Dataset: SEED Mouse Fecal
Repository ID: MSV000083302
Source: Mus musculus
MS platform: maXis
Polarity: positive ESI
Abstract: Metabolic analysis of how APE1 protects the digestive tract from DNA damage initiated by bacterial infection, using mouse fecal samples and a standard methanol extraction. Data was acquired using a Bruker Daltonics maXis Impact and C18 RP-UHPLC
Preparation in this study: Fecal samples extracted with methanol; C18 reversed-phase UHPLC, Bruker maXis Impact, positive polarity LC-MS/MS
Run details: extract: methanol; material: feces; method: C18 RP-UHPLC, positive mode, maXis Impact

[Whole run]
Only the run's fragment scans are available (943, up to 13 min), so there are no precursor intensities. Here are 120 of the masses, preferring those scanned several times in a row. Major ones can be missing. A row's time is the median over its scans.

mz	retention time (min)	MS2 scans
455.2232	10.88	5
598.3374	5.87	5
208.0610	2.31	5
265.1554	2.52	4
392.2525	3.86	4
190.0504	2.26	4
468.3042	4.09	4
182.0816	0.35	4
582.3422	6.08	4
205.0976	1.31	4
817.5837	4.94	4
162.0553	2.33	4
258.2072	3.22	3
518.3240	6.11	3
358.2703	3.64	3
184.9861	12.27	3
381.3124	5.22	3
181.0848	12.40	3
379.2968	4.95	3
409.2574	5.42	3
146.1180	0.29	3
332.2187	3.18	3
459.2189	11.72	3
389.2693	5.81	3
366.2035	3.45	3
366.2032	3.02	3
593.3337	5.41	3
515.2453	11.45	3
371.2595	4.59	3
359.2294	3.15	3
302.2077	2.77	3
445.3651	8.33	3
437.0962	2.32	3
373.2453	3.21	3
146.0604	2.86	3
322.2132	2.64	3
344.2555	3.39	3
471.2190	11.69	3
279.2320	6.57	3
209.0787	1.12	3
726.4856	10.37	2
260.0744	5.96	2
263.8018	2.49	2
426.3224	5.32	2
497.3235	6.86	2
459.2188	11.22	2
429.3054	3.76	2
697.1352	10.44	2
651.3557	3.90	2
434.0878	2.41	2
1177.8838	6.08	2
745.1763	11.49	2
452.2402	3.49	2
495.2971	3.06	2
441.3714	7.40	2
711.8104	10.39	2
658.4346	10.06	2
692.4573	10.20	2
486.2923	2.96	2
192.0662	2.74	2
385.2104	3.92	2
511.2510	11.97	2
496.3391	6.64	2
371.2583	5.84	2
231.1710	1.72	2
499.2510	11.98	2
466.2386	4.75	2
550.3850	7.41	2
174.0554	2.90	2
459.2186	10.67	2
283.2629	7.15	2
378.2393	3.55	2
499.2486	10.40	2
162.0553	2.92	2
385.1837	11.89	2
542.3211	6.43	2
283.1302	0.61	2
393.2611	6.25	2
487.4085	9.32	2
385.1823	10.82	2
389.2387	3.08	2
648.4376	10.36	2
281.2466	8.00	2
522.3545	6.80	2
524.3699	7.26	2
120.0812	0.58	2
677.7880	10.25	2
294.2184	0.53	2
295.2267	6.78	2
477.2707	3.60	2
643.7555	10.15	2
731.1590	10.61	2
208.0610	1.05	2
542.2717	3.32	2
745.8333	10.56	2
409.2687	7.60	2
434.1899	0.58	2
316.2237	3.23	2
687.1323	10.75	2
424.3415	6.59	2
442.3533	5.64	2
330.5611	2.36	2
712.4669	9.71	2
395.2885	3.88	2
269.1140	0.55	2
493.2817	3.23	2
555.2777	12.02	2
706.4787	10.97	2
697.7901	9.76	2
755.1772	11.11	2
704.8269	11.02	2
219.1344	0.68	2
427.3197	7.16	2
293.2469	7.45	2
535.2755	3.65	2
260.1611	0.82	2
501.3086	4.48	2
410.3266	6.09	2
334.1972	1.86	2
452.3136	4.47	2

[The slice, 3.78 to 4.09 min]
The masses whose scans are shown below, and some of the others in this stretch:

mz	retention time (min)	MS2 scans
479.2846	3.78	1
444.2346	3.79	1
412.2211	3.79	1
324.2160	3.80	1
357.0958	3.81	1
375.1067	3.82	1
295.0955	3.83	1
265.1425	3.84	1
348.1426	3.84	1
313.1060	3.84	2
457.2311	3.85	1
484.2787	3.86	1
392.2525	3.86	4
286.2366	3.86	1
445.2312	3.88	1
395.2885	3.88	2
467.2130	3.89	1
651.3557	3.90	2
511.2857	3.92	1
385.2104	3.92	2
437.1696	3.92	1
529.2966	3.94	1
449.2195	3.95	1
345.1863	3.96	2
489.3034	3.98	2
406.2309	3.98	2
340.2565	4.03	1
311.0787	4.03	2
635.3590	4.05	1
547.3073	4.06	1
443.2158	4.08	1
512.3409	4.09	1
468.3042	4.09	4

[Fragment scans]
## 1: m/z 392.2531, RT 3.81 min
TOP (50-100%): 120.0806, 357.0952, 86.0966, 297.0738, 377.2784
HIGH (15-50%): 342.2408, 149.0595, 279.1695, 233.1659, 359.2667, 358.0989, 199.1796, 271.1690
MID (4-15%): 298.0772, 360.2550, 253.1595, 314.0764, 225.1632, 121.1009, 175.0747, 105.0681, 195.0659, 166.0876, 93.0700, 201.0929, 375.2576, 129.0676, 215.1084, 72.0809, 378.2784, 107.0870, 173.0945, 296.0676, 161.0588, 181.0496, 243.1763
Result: Likely formula C21H33N3O4 ([M+H]+, ion C21H34N3O4+). A better scan would help confirm this. Estimated probability 0.71.
Peaks: m/z 72.0809 C4H10N+ | m/z 86.0966 C5H12N+ | m/z 93.0700 C7H9+ | m/z 107.0870 C8H11+ | m/z 120.0806 C8H10N+ | m/z 121.1009 C9H13+ | m/z 129.0676 C5H9N2O2+ | m/z 149.0595 C9H9O2+ | m/z 166.0876 C9H12NO2+ | m/z 175.0747 C11H11O2+ | m/z 181.0496 C9H9O4+ | m/z 195.0659 C10H11O4+ | m/z 199.1796 C11H23N2O+ | m/z 201.0929 C13H13O2+ | m/z 215.1084 C14H15O2+ | m/z 225.1632 C17H21+ | m/z 233.1659 C14H21N2O+ | m/z 243.1763 C17H23O+ | m/z 253.1595 C18H21O+ | m/z 271.1690 C18H23O2+ | m/z 279.1695 C15H23N2O3+ | m/z 342.2408 C17H32N3O4+
Possible structures for C21H33N3O4 [M+H]+ (probability): Leu-Phe-Leu, CC(C)CC(N)C(=O)NC(Cc1ccccc1)C(=O)NC(CC(C)C)C(=O)O: 12% | Ile-Phe-Leu, CCC(C)C(N)C(=O)NC(Cc1ccccc1)C(=O)NC(CC(C)C)C(=O)O: 9% | Phe-Leu-Leu, CC(C)CC(NC(=O)C(CC(C)C)NC(=O)C(N)Cc1ccccc1)C(=O)O: 7% | Phe-Leu-Ile, CCC(C)C(NC(=O)C(CC(C)C)NC(=O)C(N)Cc1ccccc1)C(=O)O: 6% | Phe-Ile-Leu, CCC(C)C(NC(=O)C(N)Cc1ccccc1)C(=O)NC(CC(C)C)C(=O)O: 5% | other: 61%

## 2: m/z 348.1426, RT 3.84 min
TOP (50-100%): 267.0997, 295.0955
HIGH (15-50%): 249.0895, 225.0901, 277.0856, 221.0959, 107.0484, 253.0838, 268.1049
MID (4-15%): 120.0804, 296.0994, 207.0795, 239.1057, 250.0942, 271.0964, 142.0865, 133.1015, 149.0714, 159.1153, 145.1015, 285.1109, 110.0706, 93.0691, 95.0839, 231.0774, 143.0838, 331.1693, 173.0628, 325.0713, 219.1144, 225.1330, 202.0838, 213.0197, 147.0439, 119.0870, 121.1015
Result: Likely formula C18H18O6 ([M+NH4]+, ion C18H22NO6+). Estimated probability 0.95.
Peaks: m/z 93.0691 C7H9+ | m/z 107.0484 C7H7O+ | m/z 119.0870 C9H11+ | m/z 121.1015 C9H13+ | m/z 133.1015 C10H13+ | m/z 145.1015 C11H13+ | m/z 147.0439 C9H7O2+ | m/z 207.0795 C15H11O+ | m/z 221.0959 C16H13O+ | m/z 225.0901 C15H13O2+ | m/z 239.1057 C16H15O2+ | m/z 249.0895 C17H13O2+ | m/z 267.0997 C17H15O3+ | m/z 271.0964 C16H15O4+ | m/z 277.0856 C18H13O3+ | m/z 285.1109 C17H17O4+ | m/z 295.0955 C18H15O4+

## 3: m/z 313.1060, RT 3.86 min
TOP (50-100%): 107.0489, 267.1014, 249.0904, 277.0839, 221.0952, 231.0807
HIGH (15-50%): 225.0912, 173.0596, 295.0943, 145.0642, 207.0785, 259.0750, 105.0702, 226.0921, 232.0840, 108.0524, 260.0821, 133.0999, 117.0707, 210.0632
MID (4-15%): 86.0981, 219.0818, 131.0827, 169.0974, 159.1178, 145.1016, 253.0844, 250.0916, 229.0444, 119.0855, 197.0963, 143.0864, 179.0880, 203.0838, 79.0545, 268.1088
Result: Elutes with scan 2, and together they fit one molecule, C18H18O6, as [M+NH4]+ there and [M+H-H2O]+ here. Without that clue: Losses from the precursor: H2O to 295.0943, 2 H2O to 277.0839, CH2O2 to 267.1014, CH2O2 + H2O to 249.0904. Fragments with one fitting formula: 159.1178 C12H15+, 145.1016 C11H13+, 143.0864 C11H11+, 117.0707 C9H9+, 105.0702 C8H9+, 86.0981 C5H12N+, 79.0545 C6H7+. Ranked ion formulas (unconfirmed): C10H21N2O7S+, score 0.27. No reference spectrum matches.

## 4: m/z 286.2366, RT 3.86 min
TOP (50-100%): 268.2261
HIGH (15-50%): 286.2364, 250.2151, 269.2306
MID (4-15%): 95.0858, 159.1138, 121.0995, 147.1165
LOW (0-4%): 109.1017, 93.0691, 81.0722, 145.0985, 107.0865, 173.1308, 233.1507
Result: Likely formula C16H31NO3 ([M+H]+, ion C16H32NO3+). Estimated probability 0.92.
Peaks: m/z 95.0858 C7H11+ | m/z 147.1165 C11H15+ | m/z 250.2151 C16H28NO+ | m/z 268.2261 C16H30NO2+ | m/z 286.2364 C16H32NO3+ (precursor)
Possible structures for C16H31NO3 [M+H]+ (probability): CC1NC(CCCCCCCCCC(=O)O)CCC1O (in silico): 14% | other: 86%

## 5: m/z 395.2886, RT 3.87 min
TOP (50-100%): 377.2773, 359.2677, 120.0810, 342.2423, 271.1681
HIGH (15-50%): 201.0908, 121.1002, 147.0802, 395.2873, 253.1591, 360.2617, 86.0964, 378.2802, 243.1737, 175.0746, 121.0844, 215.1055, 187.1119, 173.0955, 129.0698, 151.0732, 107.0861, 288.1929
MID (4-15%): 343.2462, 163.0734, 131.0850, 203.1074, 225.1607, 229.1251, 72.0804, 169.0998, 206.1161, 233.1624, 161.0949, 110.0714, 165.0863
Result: Likely formula C22H38N2O4 ([M+H]+, ion C22H39N2O4+). Estimated probability 0.80.
Peaks: m/z 72.0804 C4H10N+ | m/z 86.0964 C5H12N+ | m/z 107.0861 C8H11+ | m/z 120.0810 C8H10N+ | m/z 121.1002 C9H13+ | m/z 129.0698 C10H9+ | m/z 131.0850 C10H11+ | m/z 147.0802 C10H11O+ | m/z 151.0732 C4H11N2O4+ | m/z 165.0863 C5H13N2O4+ | m/z 173.0955 C12H13O+ | m/z 175.0746 C11H11O2+ | m/z 187.1119 C13H15O+ | m/z 201.0908 C13H13O2+ | m/z 203.1074 C13H15O2+ | m/z 206.1161 C12H16NO2+ | m/z 215.1055 C14H15O2+ | m/z 225.1607 C12H21N2O2+ | m/z 271.1681 C13H23N2O4+ | m/z 342.2423 C22H32NO2+ | m/z 359.2677 C22H35N2O2+ | m/z 377.2773 C22H37N2O3+ | m/z 395.2873 C22H39N2O4+ (precursor)
Possible structures for C22H38N2O4 [M+H]+ (probability): CCCCCC(O)C=CC1C(O)CC(=O)C1CC=CCC(=O)NCCCCN (in silico): 10% | other: 90%

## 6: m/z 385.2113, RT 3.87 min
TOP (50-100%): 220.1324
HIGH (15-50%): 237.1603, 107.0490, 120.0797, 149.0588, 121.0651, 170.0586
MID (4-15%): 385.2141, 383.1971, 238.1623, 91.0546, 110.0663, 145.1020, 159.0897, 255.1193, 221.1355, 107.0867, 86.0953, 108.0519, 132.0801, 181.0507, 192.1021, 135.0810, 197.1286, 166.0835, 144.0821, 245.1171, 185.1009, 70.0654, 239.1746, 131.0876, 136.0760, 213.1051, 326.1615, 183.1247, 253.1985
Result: The ion is C22H29N2O4+. A better scan would help confirm this. Estimated probability 0.96.
Peaks: m/z 70.0654 C4H8N+ | m/z 86.0953 C5H12N+ | m/z 91.0546 C7H7+ | m/z 107.0490 C7H7O+ | m/z 107.0867 C8H11+ | m/z 120.0797 C8H10N+ | m/z 121.0651 C8H9O+ | m/z 132.0801 C9H10N+ | m/z 135.0810 C9H11O+ | m/z 136.0760 C8H10NO+ | m/z 144.0821 C10H10N+ | m/z 145.1020 C11H13+ | m/z 149.0588 C9H9O2+ | m/z 181.0507 C9H9O4+ | m/z 192.1021 C11H14NO2+ | m/z 197.1286 C10H17N2O2+ | m/z 220.1324 C13H18NO2+ | m/z 237.1603 C13H21N2O2+ | m/z 239.1746 C13H23N2O2+ | m/z 245.1171 C15H17O3+ | m/z 255.1193 C20H15+ | m/z 385.2141 C22H29N2O4+ (precursor)

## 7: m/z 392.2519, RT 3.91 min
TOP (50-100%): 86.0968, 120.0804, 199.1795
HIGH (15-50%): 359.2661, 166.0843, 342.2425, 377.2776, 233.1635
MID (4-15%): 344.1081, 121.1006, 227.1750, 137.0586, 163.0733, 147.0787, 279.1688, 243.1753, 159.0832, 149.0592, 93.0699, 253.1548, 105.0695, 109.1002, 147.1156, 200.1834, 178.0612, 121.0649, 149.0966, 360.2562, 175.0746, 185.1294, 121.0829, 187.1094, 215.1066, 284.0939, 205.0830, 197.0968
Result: Likely formula C21H33N3O4 ([M+H]+, ion C21H34N3O4+). Estimated probability 0.96.
Peaks: m/z 86.0968 C5H12N+ | m/z 93.0699 C7H9+ | m/z 105.0695 C8H9+ | m/z 109.1002 C8H13+ | m/z 120.0804 C8H10N+ | m/z 121.0649 C8H9O+ | m/z 121.1006 C9H13+ | m/z 149.0592 C9H9O2+ | m/z 149.0966 C10H13O+ | m/z 163.0733 C5H11N2O4+ | m/z 166.0843 C4H12N3O4+ | m/z 178.0612 C8H8N3O2+ | m/z 185.1294 C9H17N2O2+ | m/z 187.1094 C8H15N2O3+ | m/z 197.0968 C14H13O+ | m/z 199.1795 C11H23N2O+ | m/z 215.1066 C14H15O2+ | m/z 227.1750 C12H23N2O2+ | m/z 233.1635 C14H21N2O+ | m/z 243.1753 C17H23O+ | m/z 253.1548 C13H21N2O3+ | m/z 279.1688 C15H23N2O3+ | m/z 342.2425 C17H32N3O4+

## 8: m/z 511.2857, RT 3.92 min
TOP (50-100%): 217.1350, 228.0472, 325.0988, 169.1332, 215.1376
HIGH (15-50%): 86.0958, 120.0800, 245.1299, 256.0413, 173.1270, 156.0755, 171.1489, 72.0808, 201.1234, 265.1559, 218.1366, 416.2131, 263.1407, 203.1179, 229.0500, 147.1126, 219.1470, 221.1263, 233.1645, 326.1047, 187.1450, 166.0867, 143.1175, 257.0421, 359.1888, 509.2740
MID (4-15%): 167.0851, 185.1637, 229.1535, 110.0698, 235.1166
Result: Best ion formula, uncertain: C26H40N4NaO5+. This ion alone may not settle the call. Estimated probability 0.55.
Peaks: m/z 72.0808 C4H10N+ | m/z 86.0958 C5H12N+ | m/z 110.0698 C3H9N3Na+ | m/z 143.1175 C7H15N2O+ | m/z 147.1126 C6H15N2O2+ | m/z 156.0755 C4H11N3NaO2+ | m/z 166.0867 C9H12NO2+ | m/z 171.1489 C9H19N2O+ | m/z 185.1637 C10H21N2O+ | m/z 217.1350 C13H17N2O+ | m/z 235.1166 C9H16N4NaO2+ | m/z 416.2131 C20H31N3NaO5+

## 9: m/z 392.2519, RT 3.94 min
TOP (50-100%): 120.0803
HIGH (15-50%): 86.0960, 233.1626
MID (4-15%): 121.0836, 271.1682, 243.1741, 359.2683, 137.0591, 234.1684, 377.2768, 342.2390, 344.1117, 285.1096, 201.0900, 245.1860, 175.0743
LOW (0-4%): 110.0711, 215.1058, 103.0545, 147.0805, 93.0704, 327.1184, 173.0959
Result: [M+H]+ of C21H33N3O4; a weak lead is Phe-Leu-Ile, CCC(C)C(NC(=O)C(CC(C)C)NC(=O)C(N)Cc1ccccc1)C(=O)O or something close to it. Estimated probability 0.52. Likely class: Polypeptides.
Peaks: m/z 86.0960 C5H12N+ | m/z 120.0803 C8H10N+ | m/z 137.0591 C8H9O2+ | m/z 243.1741 C17H23O+ | m/z 245.1860 C12H25N2O3+ | m/z 342.2390 C17H32N3O4+

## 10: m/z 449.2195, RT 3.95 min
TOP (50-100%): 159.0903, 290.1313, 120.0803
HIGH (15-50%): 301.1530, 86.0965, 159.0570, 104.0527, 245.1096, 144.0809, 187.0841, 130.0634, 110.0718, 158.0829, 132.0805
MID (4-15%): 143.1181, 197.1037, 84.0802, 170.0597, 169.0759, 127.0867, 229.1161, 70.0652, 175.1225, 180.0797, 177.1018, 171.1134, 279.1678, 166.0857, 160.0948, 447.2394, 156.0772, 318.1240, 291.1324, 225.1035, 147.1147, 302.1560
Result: Likely formula C22H32N4O4S ([M+H]+, ion C22H33N4O4S+). Estimated probability 0.92.
Peaks: m/z 70.0652 C4H8N+ | m/z 84.0802 C5H10N+ | m/z 86.0965 C5H12N+ | m/z 104.0527 C4H10NS+ | m/z 110.0718 C5H8N3+ | m/z 120.0803 C8H10N+ | m/z 127.0867 C6H11N2O+ | m/z 132.0805 C9H10N+ | m/z 143.1181 C7H15N2O+ | m/z 144.0809 C10H10N+ | m/z 156.0772 C6H10N3O2+ | m/z 158.0829 C7H12NO3+ | m/z 159.0570 C9H7N2O+ | m/z 166.0857 C9H12NO2+ | m/z 171.1134 C8H15N2O2+ | m/z 175.1225 C11H15N2+ | m/z 177.1018 C10H13N2O+ | m/z 187.0841 C6H11N4O3+ | m/z 197.1037 C8H13N4O2+ | m/z 290.1313 C15H20N3OS+ | m/z 301.1530 C17H21N2O3+

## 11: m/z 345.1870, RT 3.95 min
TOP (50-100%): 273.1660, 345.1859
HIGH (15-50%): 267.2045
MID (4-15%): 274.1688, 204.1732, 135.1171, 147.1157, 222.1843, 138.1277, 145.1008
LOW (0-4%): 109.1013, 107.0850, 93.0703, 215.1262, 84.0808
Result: Likely formula C15H30O7 ([M+Na]+, ion C15H30NaO7+). A better scan would help confirm this. Estimated probability 0.86.
Peaks: m/z 135.1171 C10H15+ | m/z 145.1008 C11H13+ | m/z 273.1660 C12H26NaO5+ | m/z 345.1859 C15H30NaO7+ (precursor)
Possible structures for C15H30O7 [M+Na]+ (probability): CCCCOCCOCCOCCOCCOCCC(=O)O: 33% | other: 67%

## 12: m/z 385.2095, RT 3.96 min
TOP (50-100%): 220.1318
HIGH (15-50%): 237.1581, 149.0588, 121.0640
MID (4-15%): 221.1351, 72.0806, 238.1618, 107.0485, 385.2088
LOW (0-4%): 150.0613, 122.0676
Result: The ion is C22H29N2O4+. Estimated probability 0.99.
Peaks: m/z 72.0806 C4H10N+ | m/z 107.0485 C7H7O+ | m/z 121.0640 C8H9O+ | m/z 149.0588 C9H9O2+ | m/z 220.1318 C13H18NO2+ | m/z 237.1581 C13H21N2O2+ | m/z 385.2088 C22H29N2O4+ (precursor)

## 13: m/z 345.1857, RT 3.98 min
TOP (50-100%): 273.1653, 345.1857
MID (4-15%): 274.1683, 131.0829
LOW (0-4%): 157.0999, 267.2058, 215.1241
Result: Likely formula C15H30O7 ([M+Na]+, ion C15H30NaO7+). Estimated probability 0.92.
Peaks: m/z 273.1653 C12H26NaO5+ | m/z 345.1857 C15H30NaO7+ (precursor)
Possible structures for C15H30O7 [M+Na]+ (probability): CC(O)COC(C)COC(C)COC(C)COCCC(=O)O: 22% | CC(O)COC(C)COC(C)COC(C)COC(C)C(=O)O (in silico): 12% | CCCCOCCOCCOCCOCCOCCC(=O)O: 7% | other: 59%

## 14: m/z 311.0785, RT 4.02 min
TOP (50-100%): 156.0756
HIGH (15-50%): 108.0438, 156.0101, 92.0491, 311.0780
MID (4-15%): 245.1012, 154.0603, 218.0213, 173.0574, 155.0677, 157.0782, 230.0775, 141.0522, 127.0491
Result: The ion is C12H15N4O4S+. A better scan would help confirm this.

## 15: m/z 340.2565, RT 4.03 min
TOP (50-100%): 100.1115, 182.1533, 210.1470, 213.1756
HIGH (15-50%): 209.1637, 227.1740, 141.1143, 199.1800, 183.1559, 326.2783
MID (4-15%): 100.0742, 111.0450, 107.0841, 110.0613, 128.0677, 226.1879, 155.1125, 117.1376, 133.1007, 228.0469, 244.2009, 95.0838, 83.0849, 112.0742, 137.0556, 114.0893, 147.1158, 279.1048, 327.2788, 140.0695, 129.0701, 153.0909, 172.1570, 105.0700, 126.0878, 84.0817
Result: Best ion formula, uncertain: C18H34N3O3+. Estimated probability 0.61.
Peaks: m/z 83.0849 C6H11+ | m/z 84.0817 C5H10N+ | m/z 100.1115 C6H14N+ | m/z 105.0700 C8H9+ | m/z 110.0613 C6H8NO+ | m/z 111.0450 C6H7O2+ | m/z 117.1376 C6H17N2+ | m/z 129.0701 C10H9+ | m/z 133.1007 C10H13+ | m/z 140.0695 C7H10NO2+ | m/z 147.1158 C11H15+ | m/z 153.0909 C9H13O2+ | m/z 182.1533 C11H20NO+ | m/z 199.1800 C11H23N2O+ | m/z 209.1637 C12H21N2O+ | m/z 227.1740 C12H23N2O2+ | m/z 244.2009 C12H26N3O2+
Possible structures for C18H33N3O3 [M+H]+ (probability): O=C1CCCCCNC(=O)CCCCC(=O)NCCCCCCN1 (in silico): 23% | other: 77%

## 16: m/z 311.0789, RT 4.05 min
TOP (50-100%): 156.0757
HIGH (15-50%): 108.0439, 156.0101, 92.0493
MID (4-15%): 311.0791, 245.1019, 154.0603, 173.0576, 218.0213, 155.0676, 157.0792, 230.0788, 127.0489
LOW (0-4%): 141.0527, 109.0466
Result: [M+H]+ of C12H14N4O4S, probably Sulfadimethoxine, COc1cc(NS(=O)(=O)c2ccc(N)cc2)nc(OC)n1. Estimated probability 0.79. Likely class: Benzene and substituted derivatives.
Peaks: m/z 92.0493 C6H6N+ (*c1ccc(N)cc1) | m/z 108.0439 C6H6NO+ | m/z 154.0603 C6H8N3O2+ (*Nc1cc(OC)nc(OC)n1) | m/z 156.0757 C6H10N3O2+ (*Nc1cc(OC)nc(OC)n1) | m/z 173.0576 C6H9N2O4+ | m/z 245.1019 C12H13N4O2+ | m/z 311.0791 C12H15N4O4S+ (precursor)
Possible structures for C12H14N4O4S [M+H]+ (probability): Sulfadimethoxine, COc1cc(NS(=O)(=O)c2ccc(N)cc2)nc(OC)n1: 79% | sulphamoprine, COc1cc(OC)nc(NS(=O)(=O)c2ccc(N)cc2)n1: 9% | Sulfadoxine, COc1ncnc(NS(=O)(=O)c2ccc(N)cc2)c1OC: 5% | other: 7%

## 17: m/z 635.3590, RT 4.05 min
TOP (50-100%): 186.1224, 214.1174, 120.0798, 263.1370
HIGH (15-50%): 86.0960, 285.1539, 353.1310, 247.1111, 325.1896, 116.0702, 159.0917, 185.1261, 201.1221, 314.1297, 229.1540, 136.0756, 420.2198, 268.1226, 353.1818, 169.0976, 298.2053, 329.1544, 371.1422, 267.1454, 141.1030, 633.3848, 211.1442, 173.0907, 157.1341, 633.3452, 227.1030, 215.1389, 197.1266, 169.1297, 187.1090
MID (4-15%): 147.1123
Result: Fragments with one fitting formula: 147.1123 C6H15N2O2+, 116.0702 C5H10NO2+, 86.0960 C5H12N+. Formula: undetermined. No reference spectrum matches.

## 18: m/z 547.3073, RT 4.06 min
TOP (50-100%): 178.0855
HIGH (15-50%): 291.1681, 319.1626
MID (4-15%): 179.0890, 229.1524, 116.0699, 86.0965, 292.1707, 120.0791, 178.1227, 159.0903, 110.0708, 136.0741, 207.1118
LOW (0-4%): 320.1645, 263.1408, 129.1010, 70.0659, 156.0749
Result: Likely formula C28H42N4O7 ([M+H]+, ion C28H43N4O7+). Estimated probability 0.91.
Peaks: m/z 86.0965 C5H12N+ | m/z 110.0708 C5H8N3+ | m/z 116.0699 C5H10NO2+ | m/z 178.1227 C11H16NO+ | m/z 207.1118 C11H15N2O2+ | m/z 291.1681 C11H23N4O5+ | m/z 319.1626 C12H23N4O6+

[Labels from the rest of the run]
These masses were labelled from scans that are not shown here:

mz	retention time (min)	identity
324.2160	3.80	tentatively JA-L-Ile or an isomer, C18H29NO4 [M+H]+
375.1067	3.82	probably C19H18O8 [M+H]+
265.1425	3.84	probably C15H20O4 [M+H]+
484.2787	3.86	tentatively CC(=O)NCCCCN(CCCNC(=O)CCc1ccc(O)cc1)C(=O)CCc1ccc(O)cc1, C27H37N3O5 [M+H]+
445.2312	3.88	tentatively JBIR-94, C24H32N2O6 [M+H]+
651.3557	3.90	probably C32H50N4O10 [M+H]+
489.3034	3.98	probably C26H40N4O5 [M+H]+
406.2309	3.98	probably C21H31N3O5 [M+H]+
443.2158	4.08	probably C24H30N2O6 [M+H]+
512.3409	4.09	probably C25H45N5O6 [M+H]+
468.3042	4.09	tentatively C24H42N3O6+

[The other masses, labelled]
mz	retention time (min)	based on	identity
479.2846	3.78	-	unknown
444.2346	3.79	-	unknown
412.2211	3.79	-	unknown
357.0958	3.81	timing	probably [M+H-H2O]+ of the molecule that gives 375.1067 (C19H18O8)
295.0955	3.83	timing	probably [M+H-2H2O]+ of the molecule that gives 348.1426 (C18H18O6)
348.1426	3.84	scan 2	probably C18H18O6 [M+NH4]+
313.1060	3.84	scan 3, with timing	probably [M+H-H2O]+ of the molecule that gives 348.1426 (C18H18O6)
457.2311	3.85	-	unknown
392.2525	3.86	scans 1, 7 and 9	tentatively Phe-Leu-Ile or an isomer, C21H33N3O4 [M+H]+
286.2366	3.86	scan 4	probably C16H31NO3 [M+H]+
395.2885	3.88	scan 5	probably C22H38N2O4 [M+H]+
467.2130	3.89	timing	probably [M+Na]+ of the molecule that gives 445.2312 (tentatively JBIR-94)
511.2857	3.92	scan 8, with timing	probably [M+Na]+ of the molecule that gives 489.3034 (C26H40N4O5)
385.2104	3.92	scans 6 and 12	probably C22H29N2O4+
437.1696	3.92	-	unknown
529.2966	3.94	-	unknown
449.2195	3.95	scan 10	probably C22H32N4O4S [M+H]+
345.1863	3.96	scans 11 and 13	probably C15H30O7 [M+Na]+
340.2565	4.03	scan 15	tentatively C18H34N3O3+
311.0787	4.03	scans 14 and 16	likely Sulfadimethoxine, C12H14N4O4S [M+H]+, often an added standard
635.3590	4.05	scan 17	unknown
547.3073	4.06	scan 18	probably C28H42N4O7 [M+H]+

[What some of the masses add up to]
- At 3.82 min, 2 masses probably come from one molecule, C19H18O8: 375.1067 [M+H]+ and 357.0958 [M+H-H2O]+.
- At 3.84 min, 3 masses probably come from one molecule, C18H18O6: 348.1426 [M+NH4]+, 313.1060 [M+H-H2O]+ and 295.0955 [M+H-2H2O]+.
- At 3.88 min, 2 masses probably come from one molecule, tentatively JBIR-94 (C24H32N2O6): 445.2312 [M+H]+ and 467.2130 [M+Na]+.
- At 3.98 min, 2 masses probably come from one molecule, C26H40N4O5: 489.3034 [M+H]+ and 511.2857 [M+Na]+.